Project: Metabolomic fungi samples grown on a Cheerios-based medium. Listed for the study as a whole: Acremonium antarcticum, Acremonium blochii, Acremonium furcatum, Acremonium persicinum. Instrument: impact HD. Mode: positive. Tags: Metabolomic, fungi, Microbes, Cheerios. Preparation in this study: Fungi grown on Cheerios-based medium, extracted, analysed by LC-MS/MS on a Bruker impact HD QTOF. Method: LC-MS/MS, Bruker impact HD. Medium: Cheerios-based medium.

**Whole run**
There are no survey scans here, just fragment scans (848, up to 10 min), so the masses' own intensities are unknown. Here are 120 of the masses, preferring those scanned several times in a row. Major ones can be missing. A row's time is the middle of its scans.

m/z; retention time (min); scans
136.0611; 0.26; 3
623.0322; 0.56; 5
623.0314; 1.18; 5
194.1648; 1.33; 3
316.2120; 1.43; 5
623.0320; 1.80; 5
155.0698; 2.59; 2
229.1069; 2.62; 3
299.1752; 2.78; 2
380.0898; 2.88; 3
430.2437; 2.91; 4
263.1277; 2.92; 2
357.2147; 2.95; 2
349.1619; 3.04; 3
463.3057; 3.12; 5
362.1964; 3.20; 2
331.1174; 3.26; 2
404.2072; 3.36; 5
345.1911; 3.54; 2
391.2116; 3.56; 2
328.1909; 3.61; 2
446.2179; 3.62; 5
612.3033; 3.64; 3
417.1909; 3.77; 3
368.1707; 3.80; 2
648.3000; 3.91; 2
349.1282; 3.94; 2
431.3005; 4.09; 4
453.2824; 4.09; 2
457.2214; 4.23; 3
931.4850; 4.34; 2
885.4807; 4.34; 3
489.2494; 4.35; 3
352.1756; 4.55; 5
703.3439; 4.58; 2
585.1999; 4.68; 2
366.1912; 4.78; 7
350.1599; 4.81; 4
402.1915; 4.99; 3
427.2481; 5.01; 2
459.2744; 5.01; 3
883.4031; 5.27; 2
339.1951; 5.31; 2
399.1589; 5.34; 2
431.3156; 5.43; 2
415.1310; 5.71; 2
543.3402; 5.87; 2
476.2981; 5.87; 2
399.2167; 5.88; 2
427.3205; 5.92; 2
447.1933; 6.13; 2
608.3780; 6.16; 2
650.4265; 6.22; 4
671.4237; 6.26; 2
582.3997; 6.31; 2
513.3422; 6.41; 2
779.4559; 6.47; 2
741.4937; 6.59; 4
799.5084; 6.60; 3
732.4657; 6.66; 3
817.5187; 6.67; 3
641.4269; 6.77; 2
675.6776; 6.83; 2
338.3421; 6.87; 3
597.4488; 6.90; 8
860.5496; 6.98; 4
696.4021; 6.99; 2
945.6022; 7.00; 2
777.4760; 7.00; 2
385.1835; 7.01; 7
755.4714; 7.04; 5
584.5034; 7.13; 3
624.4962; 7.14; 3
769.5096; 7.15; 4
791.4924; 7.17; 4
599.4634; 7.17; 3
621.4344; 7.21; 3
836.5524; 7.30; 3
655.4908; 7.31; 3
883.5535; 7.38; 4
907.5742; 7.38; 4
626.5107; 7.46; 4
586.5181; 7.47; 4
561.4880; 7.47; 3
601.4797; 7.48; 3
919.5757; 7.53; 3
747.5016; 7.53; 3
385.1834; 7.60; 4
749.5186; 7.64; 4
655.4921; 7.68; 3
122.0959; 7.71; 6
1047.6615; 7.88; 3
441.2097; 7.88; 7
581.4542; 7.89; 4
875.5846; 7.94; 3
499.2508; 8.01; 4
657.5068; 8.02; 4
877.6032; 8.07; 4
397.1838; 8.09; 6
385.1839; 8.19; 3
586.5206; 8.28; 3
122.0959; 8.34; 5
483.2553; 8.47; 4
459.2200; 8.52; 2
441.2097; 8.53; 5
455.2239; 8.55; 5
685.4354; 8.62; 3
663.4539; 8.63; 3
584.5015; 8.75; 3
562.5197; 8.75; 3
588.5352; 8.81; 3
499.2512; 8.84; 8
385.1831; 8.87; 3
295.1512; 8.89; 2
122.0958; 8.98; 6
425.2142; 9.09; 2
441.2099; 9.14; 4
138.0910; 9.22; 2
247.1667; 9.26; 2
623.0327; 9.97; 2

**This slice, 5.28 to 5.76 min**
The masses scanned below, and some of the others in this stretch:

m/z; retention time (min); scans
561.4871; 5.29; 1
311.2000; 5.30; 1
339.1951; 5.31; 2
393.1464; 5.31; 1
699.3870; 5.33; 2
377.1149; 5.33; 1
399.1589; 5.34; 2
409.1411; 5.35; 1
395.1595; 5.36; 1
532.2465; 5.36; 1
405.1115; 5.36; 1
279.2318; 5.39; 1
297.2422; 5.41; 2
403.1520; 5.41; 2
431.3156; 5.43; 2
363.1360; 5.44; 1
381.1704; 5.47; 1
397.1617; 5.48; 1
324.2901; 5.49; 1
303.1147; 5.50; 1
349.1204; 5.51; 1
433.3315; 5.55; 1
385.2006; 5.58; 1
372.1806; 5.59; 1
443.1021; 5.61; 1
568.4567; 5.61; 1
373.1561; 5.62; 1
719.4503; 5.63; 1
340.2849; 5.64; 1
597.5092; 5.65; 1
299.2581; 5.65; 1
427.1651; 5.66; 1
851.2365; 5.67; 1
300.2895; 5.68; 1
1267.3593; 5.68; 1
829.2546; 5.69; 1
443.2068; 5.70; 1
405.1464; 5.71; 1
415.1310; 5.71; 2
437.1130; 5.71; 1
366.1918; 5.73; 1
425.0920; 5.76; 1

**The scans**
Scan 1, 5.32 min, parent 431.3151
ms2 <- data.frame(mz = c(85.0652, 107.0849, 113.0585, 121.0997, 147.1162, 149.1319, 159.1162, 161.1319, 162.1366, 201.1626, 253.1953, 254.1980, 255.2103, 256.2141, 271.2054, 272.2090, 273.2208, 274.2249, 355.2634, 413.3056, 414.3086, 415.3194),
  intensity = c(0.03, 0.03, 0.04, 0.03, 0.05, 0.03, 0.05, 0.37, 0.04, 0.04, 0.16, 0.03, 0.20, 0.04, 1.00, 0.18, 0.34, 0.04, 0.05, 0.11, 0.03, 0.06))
Ion formula C27H43O4+; adduct and structure open.
Assigned peaks:
  355.2634: C24H35O2+
  273.2208: C19H29O+
  271.2054: C19H27O+
  255.2103: C19H27+
  161.1319: C12H17+
  159.1162: C12H15+
  147.1162: C11H15+
  113.0585: C6H9O2+

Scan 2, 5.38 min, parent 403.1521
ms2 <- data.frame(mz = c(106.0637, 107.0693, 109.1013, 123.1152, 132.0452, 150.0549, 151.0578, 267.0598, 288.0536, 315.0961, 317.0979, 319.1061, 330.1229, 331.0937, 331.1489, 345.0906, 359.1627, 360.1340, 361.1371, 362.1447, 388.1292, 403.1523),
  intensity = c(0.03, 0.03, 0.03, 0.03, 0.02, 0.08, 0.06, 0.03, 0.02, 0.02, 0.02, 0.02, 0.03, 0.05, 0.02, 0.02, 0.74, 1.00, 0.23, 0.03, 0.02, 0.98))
Tentative composition C23H24NaO5+. Another ion of the same compound would help confirm this.

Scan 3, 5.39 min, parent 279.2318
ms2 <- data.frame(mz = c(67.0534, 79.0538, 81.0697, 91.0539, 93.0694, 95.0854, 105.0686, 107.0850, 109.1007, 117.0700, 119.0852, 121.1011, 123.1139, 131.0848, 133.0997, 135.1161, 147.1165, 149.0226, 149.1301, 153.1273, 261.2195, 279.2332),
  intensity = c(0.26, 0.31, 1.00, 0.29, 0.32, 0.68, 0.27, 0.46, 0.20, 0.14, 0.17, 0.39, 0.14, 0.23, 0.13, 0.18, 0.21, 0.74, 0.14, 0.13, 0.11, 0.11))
Ion formula C18H31O2+; adduct and structure open.
Assigned peaks:
  279.2332: C18H31O2+ (precursor)
  261.2195: C18H29O+
  153.1273: C10H17O+
  147.1165: C11H15+
  135.1161: C10H15+
  133.0997: C10H13+
  131.0848: C10H11+
  121.1011: C9H13+
  119.0852: C9H11+
  117.0700: C9H9+
  109.1007: C8H13+
  107.0850: C8H11+
  105.0686: C8H9+
  95.0854: C7H11+
  93.0694: C7H9+
  91.0539: C7H7+
  81.0697: C6H9+
  79.0538: C6H7+
  67.0534: C5H7+

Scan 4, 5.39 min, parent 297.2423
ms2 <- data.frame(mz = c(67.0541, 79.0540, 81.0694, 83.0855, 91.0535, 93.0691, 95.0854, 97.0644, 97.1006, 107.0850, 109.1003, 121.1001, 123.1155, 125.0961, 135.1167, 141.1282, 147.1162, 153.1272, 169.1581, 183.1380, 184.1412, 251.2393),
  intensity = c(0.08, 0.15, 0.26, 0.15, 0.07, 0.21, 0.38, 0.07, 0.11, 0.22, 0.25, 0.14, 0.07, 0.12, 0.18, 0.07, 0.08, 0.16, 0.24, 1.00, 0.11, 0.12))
Ion formula C18H33O3+; adduct and structure open. A better scan would help confirm this.
Assigned peaks:
  183.1380: C11H19O2+
  169.1581: C11H21O+
  153.1272: C10H17O+
  147.1162: C11H15+
  135.1167: C10H15+
  125.0961: C8H13O+
  123.1155: C9H15+
  121.1001: C9H13+
  109.1003: C8H13+
  107.0850: C8H11+
  97.1006: C7H13+
  97.0644: C6H9O+
  95.0854: C7H11+
  93.0691: C7H9+
  91.0535: C7H7+
  83.0855: C6H11+
  81.0694: C6H9+
  79.0540: C6H7+
  67.0541: C5H7+

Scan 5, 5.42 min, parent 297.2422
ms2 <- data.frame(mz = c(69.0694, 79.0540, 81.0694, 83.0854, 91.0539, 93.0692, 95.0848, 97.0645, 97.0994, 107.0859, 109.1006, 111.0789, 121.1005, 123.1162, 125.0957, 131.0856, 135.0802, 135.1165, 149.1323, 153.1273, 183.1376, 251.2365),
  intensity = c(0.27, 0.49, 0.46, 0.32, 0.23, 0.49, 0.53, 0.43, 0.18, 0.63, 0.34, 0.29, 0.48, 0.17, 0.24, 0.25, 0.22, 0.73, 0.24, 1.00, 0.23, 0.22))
Ion formula C18H33O3+; adduct and structure open.
Assigned peaks:
  251.2365: C17H31O+
  183.1376: C11H19O2+
  153.1273: C10H17O+
  149.1323: C11H17+
  135.1165: C10H15+
  135.0802: C9H11O+
  131.0856: C10H11+
  125.0957: C8H13O+
  123.1162: C9H15+
  121.1005: C9H13+
  109.1006: C8H13+
  107.0859: C8H11+
  97.0645: C6H9O+
  95.0848: C7H11+
  93.0692: C7H9+
  91.0539: C7H7+
  83.0854: C6H11+
  81.0694: C6H9+
  79.0540: C6H7+
  69.0694: C5H9+

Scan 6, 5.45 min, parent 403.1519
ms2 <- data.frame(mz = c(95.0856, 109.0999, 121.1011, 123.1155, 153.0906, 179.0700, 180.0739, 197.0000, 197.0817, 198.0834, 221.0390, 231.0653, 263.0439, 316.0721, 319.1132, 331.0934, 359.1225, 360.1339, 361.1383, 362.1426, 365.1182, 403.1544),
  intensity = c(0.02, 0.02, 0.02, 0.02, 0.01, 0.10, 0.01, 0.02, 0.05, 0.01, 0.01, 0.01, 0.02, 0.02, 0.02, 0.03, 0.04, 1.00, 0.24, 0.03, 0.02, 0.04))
Tentative composition C23H24NaO5+.

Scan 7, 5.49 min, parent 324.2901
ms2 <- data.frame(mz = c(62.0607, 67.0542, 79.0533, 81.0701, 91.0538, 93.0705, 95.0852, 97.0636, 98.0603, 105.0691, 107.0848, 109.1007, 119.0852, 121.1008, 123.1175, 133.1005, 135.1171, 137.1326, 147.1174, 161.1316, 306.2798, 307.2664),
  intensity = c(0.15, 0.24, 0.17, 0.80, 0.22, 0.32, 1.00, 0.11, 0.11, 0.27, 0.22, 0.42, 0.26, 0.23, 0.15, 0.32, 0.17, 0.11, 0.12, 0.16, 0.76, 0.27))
C20H38NO2+; most likely C20H37NO2 as [M+H]+. No structure assigned.
Assigned peaks:
  161.1316: C12H17+
  137.1326: C10H17+
  135.1171: C10H15+
  133.1005: C10H13+
  121.1008: C9H13+
  119.0852: C9H11+
  109.1007: C8H13+
  107.0848: C8H11+
  105.0691: C8H9+
  98.0603: C5H8NO+
  97.0636: C6H9O+
  95.0852: C7H11+
  93.0705: C7H9+
  91.0538: C7H7+
  81.0701: C6H9+
  79.0533: C6H7+
  67.0542: C5H7+
  62.0607: C2H8NO+

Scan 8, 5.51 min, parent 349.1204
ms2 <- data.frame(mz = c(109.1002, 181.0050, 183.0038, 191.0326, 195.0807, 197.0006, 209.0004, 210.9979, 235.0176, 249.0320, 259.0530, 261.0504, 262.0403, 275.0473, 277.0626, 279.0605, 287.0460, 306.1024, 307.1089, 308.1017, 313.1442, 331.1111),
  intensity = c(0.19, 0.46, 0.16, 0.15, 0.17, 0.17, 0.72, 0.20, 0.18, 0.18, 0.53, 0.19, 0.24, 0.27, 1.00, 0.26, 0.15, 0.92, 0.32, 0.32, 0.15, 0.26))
Formula candidates: C17H21N2O4S+ 0.10. Precursor loses C2H2O to 307.1089. By mass alone: 109.1002 C8H13+.

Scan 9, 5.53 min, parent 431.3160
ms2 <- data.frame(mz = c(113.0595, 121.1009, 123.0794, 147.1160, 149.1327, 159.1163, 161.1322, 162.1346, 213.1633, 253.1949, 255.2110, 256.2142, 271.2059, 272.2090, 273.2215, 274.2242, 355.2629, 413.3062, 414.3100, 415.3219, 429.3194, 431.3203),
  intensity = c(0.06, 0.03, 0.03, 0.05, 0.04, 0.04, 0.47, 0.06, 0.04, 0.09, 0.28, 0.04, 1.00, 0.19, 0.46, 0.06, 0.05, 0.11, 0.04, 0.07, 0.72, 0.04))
Ion formula C27H43O4+; adduct and structure open. A better scan would help confirm this.

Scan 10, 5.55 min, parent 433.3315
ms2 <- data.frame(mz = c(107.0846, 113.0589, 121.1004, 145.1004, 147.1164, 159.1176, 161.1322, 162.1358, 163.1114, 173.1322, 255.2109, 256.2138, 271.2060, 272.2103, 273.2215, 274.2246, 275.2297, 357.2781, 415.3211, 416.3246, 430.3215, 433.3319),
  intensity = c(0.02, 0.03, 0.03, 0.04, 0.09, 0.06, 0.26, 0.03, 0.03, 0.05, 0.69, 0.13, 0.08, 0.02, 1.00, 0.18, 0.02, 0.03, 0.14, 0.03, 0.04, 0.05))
Ion formula C27H45O4+; adduct and structure open.
Assigned peaks:
  273.2215: C19H29O+
  255.2109: C19H27+
  173.1322: C13H17+
  161.1322: C12H17+
  147.1164: C11H15+

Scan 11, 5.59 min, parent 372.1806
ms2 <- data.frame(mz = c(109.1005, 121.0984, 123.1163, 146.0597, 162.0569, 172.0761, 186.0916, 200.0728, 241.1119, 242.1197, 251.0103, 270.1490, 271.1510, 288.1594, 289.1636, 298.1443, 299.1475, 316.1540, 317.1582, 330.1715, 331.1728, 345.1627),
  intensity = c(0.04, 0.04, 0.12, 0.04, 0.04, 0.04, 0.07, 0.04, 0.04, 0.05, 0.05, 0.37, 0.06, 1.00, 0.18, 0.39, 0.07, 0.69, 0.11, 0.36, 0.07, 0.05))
C21H26NO5+; most likely C21H25NO5 as [M+H]+. No structure assigned.
Assigned peaks:
  316.1540: C18H22NO4+
  288.1594: C17H22NO3+
  270.1490: C17H20NO2+
  123.1163: C9H15+
  109.1005: C8H13+
Structure candidates for C21H25NO5 [M+H]+, most likely first:
  Diacetyldihydromorphine, CC(=O)Oc1ccc2c3c1OC1C(OC(C)=O)CCC4C(C2)N(C)CCC341 0.14
  CC(=O)Oc1ccc2c3c1OC1CCCC4(OC(C)=O)C(C2)N(C)CCC314 0.03
  other 0.83

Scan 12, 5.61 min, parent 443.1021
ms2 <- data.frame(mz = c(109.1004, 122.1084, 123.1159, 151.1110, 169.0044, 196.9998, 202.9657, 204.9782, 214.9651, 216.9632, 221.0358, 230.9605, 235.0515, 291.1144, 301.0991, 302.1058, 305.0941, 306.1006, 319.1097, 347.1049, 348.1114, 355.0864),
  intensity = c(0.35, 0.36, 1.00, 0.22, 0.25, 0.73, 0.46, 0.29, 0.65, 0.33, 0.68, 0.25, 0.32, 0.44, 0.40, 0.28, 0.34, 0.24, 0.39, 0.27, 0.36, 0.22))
By mass alone: 151.1110 C10H15O+, 123.1159 C9H15+, 109.1004 C8H13+.

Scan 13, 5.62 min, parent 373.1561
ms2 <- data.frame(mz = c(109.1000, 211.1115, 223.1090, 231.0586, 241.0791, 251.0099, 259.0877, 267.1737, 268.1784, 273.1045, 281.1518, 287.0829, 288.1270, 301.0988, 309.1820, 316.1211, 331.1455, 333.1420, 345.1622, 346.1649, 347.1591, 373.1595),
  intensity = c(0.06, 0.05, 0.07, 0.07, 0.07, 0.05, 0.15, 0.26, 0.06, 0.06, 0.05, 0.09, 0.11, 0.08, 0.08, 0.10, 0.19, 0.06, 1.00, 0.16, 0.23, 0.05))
Precursor loses C2H2O to 331.1455. By mass alone: 109.1000 C8H13+.

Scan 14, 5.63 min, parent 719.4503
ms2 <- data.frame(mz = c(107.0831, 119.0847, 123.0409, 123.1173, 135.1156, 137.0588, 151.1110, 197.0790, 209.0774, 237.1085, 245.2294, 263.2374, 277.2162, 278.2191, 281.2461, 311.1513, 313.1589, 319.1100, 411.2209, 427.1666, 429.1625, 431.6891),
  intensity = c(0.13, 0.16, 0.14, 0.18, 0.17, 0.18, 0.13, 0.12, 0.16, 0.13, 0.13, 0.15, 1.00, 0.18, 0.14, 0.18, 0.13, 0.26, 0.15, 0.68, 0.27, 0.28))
By mass alone: 151.1110 C10H15O+, 135.1156 C10H15+, 119.0847 C9H11+.

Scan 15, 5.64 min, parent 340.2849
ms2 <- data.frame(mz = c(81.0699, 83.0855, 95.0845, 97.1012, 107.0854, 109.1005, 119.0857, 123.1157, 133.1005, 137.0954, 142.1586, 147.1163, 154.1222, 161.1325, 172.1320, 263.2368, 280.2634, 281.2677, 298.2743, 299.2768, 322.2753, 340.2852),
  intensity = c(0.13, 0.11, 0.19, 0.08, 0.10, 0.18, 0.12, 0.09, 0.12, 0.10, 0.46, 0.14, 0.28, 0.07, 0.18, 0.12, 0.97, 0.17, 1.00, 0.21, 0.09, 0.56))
Ion formula C20H38NO3+; adduct and structure open.
Assigned peaks:
  340.2852: C20H38NO3+ (precursor)
  280.2634: C18H34NO+
  263.2368: C18H31O+
  172.1320: C9H18NO2+
  161.1325: C12H17+
  154.1222: C9H16NO+
  147.1163: C11H15+
  142.1586: C9H20N+
  137.0954: C9H13O+
  133.1005: C10H13+
  123.1157: C9H15+
  119.0857: C9H11+
  109.1005: C8H13+
  107.0854: C8H11+
  97.1012: C7H13+
  95.0845: C7H11+
  83.0855: C6H11+
  81.0699: C6H9+

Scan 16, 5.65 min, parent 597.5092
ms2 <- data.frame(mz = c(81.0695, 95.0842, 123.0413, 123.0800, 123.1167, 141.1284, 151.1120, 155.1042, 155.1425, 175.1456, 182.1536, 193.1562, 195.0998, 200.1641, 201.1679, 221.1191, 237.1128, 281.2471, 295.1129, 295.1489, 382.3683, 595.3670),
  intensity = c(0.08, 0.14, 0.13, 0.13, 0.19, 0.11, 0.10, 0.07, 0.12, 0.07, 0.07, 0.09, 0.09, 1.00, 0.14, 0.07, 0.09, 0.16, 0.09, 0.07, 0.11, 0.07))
Tentative composition C36H69O6+. Much of the strong signal is not assigned to this ion.

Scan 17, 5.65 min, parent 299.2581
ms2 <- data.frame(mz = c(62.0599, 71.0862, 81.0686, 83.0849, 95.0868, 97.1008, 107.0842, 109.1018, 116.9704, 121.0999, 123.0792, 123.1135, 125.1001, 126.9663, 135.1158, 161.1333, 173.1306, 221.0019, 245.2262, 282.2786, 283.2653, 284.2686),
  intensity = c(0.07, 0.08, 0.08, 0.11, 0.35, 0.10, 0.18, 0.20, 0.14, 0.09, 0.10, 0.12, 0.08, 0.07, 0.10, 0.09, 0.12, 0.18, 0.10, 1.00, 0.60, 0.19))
Ion formula C18H35O3+; adduct and structure open. Much of the strong signal is not assigned to this ion.

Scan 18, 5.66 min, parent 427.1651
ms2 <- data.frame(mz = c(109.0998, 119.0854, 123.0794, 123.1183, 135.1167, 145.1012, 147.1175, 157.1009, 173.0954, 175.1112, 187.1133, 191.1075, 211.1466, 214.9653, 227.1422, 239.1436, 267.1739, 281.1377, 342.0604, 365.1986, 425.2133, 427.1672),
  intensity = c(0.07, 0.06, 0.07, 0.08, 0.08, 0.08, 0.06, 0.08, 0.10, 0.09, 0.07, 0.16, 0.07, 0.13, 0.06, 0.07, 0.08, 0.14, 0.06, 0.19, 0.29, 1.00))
By mass alone: 157.1009 C12H13+, 145.1012 C11H13+, 135.1167 C10H15+, 119.0854 C9H11+.

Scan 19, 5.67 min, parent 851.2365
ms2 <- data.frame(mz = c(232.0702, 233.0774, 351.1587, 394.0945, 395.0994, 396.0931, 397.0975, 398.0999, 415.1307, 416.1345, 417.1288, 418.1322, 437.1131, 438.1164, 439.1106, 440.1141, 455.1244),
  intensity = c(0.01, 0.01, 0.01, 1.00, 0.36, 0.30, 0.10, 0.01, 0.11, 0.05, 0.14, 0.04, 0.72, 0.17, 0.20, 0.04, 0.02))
Tentative composition C46H46Cl2NaO10+. Another ion of the same compound would help confirm this.

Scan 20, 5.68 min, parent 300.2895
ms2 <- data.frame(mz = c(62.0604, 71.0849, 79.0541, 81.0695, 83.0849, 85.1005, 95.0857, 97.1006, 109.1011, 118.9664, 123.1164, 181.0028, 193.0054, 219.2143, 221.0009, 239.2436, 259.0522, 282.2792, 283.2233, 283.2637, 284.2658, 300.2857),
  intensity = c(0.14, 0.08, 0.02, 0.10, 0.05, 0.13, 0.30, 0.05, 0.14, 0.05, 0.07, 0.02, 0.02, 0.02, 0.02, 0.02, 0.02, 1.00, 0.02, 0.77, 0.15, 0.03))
Likely Palmitoylethanolamide, CCCCCCCCCCCCCCCC(=O)NCCO or a close isomer (C18H37NO2, [M+H]+). Class: Organonitrogen compounds.
Assigned peaks:
  300.2857: C18H38NO2+ (precursor)
  282.2792: C18H36NO+
  123.1164: C9H15+
  109.1011: C8H13+
  97.1006: C7H13+
  95.0857: C7H11+
  85.1005: C6H13+
  83.0849: C6H11+
  81.0695: C6H9+
  71.0849: C5H11+
  62.0604: C2H8NO+

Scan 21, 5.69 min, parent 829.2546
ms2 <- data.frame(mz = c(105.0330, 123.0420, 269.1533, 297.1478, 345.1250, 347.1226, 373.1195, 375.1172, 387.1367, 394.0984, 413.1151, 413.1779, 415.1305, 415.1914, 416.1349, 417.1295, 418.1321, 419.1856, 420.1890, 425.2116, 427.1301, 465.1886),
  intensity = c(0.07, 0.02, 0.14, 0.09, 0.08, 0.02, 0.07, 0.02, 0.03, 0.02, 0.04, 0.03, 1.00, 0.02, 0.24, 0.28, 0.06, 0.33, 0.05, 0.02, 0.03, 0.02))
Tentative composition C46H47Cl2O10+. Another ion of the same compound would help confirm this.
Assigned peaks:
  419.1856: C26H27O5+
  417.1295: C19H26ClO8+
  297.1478: C19H21O3+
  269.1533: C18H21O2+
  105.0330: C7H5O+

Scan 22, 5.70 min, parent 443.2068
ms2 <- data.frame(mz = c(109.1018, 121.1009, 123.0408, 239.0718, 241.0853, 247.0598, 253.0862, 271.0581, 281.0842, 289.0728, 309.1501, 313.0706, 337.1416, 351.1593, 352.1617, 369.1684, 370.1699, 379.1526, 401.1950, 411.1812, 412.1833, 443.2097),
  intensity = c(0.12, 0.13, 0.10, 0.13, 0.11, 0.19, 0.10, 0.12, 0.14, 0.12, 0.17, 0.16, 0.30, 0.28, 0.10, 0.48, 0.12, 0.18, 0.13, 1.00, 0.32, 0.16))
Tentative composition C25H31O7+.

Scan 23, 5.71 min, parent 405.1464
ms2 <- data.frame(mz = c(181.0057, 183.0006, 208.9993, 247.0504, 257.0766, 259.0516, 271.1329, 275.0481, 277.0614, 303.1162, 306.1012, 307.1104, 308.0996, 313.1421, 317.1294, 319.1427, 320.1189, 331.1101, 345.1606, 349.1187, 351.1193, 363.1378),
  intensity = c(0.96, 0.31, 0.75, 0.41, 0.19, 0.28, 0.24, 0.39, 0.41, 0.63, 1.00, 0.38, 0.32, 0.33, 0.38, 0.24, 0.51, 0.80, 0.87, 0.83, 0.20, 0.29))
Unassigned.

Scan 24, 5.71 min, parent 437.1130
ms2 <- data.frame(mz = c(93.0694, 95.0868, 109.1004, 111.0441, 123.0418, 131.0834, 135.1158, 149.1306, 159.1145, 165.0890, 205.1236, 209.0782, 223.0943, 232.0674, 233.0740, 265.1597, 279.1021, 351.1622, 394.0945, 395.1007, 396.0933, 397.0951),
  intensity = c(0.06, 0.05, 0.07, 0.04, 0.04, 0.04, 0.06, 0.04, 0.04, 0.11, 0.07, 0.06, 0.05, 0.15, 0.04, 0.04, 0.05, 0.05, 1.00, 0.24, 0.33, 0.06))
Tentative composition C23H23ClNaO5+. Another ion of the same compound would help confirm this.

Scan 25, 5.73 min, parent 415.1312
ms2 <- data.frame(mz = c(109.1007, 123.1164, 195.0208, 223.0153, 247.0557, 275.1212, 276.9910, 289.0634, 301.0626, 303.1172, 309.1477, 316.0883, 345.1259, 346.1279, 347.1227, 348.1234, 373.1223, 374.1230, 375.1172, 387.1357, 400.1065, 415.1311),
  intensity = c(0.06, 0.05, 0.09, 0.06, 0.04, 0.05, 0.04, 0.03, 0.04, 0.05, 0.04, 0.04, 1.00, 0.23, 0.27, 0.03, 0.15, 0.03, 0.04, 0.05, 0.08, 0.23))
Tentative composition C23H24ClO5+. A better scan would help confirm this.

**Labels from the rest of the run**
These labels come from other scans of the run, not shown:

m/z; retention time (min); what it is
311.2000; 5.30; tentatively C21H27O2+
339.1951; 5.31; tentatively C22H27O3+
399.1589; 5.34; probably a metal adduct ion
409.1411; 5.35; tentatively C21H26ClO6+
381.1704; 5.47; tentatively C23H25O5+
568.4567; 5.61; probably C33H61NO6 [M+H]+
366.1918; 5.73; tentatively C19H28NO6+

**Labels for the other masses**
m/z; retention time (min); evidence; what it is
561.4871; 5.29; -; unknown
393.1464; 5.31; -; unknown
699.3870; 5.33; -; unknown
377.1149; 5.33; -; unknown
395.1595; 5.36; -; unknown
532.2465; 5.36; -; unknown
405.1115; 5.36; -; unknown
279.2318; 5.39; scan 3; C18H31O2+
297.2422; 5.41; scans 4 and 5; probably C18H33O3+
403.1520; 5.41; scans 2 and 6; tentatively C23H24NaO5+
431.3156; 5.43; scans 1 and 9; C27H43O4+
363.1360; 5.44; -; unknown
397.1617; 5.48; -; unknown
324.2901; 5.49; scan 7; probably C20H37NO2 [M+H]+
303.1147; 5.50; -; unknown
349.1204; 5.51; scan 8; unknown
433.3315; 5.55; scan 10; C27H45O4+
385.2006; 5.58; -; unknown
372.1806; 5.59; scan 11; probably C21H25NO5 [M+H]+
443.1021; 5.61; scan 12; unknown
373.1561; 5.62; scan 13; unknown
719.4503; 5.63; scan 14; unknown
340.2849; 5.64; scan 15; C20H38NO3+
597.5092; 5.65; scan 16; tentatively C36H69O6+ (the spectrum may be mixed)
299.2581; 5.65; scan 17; probably C18H35O3+ (the spectrum may be mixed)
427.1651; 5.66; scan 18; unknown
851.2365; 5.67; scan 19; tentatively C46H46Cl2NaO10+
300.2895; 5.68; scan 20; likely Palmitoylethanolamide or an isomer, C18H37NO2 [M+H]+
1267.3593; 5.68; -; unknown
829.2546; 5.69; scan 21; tentatively C46H47Cl2O10+
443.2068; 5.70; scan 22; tentatively C25H31O7+
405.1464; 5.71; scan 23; unknown
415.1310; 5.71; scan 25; tentatively C23H24ClO5+
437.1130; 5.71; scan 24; tentatively C23H23ClNaO5+
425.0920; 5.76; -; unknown